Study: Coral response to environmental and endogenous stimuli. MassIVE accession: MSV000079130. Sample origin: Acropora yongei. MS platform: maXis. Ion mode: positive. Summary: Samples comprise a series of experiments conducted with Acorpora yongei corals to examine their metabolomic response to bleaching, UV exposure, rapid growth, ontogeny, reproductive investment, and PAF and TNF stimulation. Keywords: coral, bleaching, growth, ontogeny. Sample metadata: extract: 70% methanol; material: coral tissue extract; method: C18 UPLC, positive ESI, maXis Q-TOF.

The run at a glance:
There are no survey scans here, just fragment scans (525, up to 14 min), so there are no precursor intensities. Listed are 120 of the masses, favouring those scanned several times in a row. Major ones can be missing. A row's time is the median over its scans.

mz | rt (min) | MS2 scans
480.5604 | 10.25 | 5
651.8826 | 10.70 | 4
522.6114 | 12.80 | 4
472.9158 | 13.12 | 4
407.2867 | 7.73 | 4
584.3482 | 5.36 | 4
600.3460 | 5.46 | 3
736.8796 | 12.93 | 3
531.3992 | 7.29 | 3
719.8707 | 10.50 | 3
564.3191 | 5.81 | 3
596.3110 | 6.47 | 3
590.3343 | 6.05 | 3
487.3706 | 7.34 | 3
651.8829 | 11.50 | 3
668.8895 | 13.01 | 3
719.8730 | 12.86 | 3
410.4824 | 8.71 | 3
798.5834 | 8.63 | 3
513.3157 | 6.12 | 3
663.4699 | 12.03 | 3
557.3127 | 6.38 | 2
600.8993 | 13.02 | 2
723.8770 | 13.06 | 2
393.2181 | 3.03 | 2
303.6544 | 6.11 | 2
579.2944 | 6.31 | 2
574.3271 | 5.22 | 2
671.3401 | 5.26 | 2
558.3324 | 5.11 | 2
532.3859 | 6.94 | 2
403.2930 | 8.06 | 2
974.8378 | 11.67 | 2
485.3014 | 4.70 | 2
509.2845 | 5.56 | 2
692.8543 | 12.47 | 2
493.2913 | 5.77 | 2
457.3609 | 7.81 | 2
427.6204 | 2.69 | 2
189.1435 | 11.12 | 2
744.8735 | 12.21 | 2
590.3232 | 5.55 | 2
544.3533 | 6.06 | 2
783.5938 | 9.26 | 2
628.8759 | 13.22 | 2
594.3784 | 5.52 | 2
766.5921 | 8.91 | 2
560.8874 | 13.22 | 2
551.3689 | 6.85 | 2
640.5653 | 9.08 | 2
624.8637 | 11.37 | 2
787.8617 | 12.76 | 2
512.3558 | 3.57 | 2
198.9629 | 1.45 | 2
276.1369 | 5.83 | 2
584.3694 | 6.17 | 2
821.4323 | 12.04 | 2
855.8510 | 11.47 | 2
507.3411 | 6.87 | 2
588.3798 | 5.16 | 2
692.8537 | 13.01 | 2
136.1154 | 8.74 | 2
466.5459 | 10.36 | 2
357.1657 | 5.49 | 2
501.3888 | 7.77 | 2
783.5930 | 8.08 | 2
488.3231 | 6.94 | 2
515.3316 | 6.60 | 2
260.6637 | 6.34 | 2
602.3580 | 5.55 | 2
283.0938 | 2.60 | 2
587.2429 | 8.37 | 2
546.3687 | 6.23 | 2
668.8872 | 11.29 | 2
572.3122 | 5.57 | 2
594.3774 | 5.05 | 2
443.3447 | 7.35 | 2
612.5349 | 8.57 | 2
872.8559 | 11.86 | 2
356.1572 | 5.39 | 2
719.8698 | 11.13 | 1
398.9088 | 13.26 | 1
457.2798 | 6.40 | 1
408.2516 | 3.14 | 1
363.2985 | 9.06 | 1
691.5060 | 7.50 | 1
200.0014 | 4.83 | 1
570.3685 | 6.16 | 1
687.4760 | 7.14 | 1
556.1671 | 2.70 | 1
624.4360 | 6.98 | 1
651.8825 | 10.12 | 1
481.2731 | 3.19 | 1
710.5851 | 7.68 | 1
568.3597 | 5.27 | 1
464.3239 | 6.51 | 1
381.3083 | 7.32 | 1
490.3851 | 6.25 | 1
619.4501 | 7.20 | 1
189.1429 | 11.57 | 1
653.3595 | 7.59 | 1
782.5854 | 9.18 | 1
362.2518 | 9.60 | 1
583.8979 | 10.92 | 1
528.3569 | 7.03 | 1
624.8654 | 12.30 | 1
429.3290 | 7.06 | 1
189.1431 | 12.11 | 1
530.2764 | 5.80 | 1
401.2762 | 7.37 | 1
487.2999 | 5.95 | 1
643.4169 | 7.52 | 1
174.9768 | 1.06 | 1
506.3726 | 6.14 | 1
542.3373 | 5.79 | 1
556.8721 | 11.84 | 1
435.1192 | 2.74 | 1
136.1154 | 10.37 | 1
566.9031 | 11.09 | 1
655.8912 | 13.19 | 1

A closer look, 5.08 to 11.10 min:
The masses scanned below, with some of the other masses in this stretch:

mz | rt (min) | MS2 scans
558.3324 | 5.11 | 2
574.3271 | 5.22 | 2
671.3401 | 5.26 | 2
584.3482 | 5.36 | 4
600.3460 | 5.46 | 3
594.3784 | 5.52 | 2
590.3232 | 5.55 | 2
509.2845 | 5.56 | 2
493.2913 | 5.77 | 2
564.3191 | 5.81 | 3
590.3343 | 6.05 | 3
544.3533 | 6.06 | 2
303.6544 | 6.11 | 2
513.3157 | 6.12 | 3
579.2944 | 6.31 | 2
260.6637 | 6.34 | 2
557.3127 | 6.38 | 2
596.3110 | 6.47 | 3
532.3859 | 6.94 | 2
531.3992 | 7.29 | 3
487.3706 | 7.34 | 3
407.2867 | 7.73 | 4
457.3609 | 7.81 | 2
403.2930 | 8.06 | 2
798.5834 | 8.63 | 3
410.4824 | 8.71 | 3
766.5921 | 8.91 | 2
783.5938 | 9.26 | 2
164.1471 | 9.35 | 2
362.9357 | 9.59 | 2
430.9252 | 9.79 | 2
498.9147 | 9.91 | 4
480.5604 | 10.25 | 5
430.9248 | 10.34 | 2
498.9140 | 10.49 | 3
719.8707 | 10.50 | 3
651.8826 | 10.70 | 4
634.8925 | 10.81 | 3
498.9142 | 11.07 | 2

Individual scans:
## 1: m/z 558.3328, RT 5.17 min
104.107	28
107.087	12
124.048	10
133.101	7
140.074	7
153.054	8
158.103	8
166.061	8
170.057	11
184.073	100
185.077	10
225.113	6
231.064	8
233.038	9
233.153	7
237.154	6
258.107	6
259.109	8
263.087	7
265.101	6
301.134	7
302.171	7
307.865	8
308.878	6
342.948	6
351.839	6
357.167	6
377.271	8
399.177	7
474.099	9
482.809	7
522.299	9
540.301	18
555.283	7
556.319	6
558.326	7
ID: Tentatively CCCCCCCCCCCCCCCC(=O)Nc1cc([N+](=O)[O-])ccc1OP(=O)(O)OCC[N+](C)(C)C or a related isomer (C27H49N3O7P, [M]+). This scan alone may not settle the call.
Peak formulas, by exact mass:
m/z 104.107 C5H14NO+
m/z 133.101 C10H13+
m/z 153.054 C8H9O3+
m/z 233.153 C15H21O2+

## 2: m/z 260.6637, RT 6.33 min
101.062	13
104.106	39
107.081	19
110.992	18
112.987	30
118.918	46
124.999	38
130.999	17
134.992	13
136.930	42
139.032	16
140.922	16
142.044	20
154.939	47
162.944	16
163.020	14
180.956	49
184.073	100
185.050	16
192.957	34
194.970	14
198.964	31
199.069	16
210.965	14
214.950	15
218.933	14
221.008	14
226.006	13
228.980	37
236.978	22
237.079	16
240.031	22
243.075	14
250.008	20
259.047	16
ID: Reads as inorganic or metal-containing ion. This scan alone may not settle the call.

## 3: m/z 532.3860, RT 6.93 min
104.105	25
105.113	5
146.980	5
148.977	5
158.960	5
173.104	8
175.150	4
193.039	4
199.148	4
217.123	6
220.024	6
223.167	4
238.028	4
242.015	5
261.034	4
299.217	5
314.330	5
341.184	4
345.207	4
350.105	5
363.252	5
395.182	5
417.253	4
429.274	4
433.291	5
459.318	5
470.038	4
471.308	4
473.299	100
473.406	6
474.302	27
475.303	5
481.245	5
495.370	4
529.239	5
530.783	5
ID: Ion formula probably C28H54NO8+. This spectrum alone may not be enough to confirm it.

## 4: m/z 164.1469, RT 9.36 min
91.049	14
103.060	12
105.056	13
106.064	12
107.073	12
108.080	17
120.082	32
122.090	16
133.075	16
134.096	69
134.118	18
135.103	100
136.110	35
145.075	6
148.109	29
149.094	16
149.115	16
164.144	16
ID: Likely formula C11H17N ([M+H]+, ion C11H18N+).
Peak formulas, by exact mass:
m/z 106.064 C7H8N+ (loss of C4H10)
m/z 108.080 C7H10N+ (loss of C4H8)
m/z 120.082 C8H10N+ (loss of C3H8)
m/z 134.096 C9H12N+ (loss of C2H6)
m/z 136.110 C9H14N+ (loss of C2H4)
m/z 164.144 precursor

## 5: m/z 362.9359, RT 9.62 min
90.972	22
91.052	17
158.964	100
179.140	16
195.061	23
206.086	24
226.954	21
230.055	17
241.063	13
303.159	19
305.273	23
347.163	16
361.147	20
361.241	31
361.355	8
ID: Reads as inorganic or metal-containing ion. This scan alone may not settle the call.

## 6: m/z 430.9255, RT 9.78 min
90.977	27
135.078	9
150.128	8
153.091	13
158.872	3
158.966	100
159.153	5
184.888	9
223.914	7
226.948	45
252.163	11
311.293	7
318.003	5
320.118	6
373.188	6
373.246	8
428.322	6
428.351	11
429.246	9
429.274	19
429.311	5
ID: Reads as inorganic or metal-containing ion.

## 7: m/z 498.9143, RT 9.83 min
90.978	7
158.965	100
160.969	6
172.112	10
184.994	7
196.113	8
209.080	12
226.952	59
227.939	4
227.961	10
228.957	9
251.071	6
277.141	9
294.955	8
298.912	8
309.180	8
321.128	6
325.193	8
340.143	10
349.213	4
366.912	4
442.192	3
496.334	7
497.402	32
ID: Reads as inorganic or metal-containing ion. This scan alone may not settle the call.

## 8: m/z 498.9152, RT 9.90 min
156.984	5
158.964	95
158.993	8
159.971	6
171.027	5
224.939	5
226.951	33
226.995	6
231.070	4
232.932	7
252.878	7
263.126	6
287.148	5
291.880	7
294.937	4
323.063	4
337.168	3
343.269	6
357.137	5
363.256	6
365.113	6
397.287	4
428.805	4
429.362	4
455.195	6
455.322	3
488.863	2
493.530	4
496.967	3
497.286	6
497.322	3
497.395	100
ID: Reads as inorganic or metal-containing ion. This scan alone may not settle the call.

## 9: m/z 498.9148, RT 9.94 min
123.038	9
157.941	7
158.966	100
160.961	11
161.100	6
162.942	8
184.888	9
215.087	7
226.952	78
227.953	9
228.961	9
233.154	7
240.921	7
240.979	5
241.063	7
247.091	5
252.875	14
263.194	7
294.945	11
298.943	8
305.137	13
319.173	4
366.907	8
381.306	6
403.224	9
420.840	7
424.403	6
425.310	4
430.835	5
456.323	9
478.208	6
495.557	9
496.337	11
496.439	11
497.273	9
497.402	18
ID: Reads as inorganic or metal-containing ion. This scan alone may not settle the call.

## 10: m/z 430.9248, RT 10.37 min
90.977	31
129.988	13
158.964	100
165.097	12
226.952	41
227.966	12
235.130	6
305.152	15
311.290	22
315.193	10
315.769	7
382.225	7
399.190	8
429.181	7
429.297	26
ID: Reads as inorganic or metal-containing ion.

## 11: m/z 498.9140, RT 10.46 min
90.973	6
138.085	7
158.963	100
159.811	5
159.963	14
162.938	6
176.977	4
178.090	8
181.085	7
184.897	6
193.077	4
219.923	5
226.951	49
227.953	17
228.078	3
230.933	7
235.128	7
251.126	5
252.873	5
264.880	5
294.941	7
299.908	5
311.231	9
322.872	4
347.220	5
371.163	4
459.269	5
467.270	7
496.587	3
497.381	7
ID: Reads as inorganic or metal-containing ion.

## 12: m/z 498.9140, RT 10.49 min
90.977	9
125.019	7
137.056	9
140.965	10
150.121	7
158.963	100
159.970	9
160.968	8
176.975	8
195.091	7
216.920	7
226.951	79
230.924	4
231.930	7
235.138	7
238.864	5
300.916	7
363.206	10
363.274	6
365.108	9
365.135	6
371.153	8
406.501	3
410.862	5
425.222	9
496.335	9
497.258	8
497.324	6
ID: Reads as inorganic or metal-containing ion. This scan alone may not settle the call.

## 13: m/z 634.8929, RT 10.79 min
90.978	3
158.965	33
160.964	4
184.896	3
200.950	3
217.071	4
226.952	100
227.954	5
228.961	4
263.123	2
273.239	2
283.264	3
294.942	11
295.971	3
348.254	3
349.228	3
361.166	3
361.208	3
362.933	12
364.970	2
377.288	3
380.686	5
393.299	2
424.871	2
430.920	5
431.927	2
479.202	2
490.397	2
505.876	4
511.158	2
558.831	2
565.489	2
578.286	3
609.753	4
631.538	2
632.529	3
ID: Reads as inorganic or metal-containing ion.

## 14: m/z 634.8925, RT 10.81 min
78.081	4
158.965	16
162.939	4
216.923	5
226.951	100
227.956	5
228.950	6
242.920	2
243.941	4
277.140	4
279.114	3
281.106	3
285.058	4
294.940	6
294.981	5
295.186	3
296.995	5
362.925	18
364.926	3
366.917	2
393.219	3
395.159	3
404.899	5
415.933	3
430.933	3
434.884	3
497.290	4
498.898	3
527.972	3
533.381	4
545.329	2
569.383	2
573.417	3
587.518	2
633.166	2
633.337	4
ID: Reads as inorganic or metal-containing ion. This scan alone may not settle the call.

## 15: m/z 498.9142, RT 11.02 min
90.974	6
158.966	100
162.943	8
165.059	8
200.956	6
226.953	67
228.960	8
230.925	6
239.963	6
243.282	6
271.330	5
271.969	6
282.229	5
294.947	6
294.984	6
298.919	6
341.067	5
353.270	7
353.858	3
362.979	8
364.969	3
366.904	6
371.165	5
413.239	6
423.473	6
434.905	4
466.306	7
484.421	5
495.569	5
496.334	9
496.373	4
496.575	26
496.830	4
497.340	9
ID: Reads as inorganic or metal-containing ion. This scan alone may not settle the call.

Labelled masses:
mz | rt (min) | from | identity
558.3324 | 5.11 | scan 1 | tentatively CCCCCCCCCCCCCCCC(=O)Nc1cc([N+](=O)[O-])ccc1OP(=O)(O)OCC[N+](C)(C)C or an isomer, C27H49N3O7P [M]+
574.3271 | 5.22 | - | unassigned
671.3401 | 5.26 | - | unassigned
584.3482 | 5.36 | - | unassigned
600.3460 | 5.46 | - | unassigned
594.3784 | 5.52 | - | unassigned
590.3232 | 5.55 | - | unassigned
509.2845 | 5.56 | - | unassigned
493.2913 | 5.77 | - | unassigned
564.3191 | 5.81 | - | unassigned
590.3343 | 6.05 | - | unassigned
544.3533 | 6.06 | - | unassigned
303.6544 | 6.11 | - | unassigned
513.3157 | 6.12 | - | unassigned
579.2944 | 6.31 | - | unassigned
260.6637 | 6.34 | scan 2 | probably an inorganic or metal-containing ion
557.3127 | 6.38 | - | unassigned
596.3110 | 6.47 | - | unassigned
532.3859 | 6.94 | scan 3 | tentatively C28H54NO8+
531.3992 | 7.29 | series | probably an ethoxylated polymer, in a series 44.026 Da apart in neutral mass
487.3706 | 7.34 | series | probably an ethoxylated polymer, in a series 44.026 Da apart in neutral mass
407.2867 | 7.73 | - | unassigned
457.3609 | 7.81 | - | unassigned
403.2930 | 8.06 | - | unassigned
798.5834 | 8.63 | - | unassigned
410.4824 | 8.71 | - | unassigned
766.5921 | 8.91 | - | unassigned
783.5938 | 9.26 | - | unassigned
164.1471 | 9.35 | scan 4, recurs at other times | probably C11H17N [M+H]+ (perhaps background, or a peak's tail)
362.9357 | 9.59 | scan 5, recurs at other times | probably an inorganic or metal-containing ion (perhaps background, or a peak's tail)
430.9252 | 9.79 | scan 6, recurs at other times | probably an inorganic or metal-containing ion (perhaps background, or a peak's tail)
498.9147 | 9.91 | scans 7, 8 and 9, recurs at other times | probably an inorganic or metal-containing ion (perhaps background, or a peak's tail)
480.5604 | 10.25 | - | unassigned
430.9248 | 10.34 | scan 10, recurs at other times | probably an inorganic or metal-containing ion (perhaps background, or a peak's tail)
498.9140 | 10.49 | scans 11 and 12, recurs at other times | probably an inorganic or metal-containing ion (perhaps background, or a peak's tail)
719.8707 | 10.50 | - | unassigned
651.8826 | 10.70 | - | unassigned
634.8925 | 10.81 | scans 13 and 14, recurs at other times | probably an inorganic or metal-containing ion (perhaps background, or a peak's tail)
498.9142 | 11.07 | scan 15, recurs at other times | probably an inorganic or metal-containing ion (perhaps background, or a peak's tail)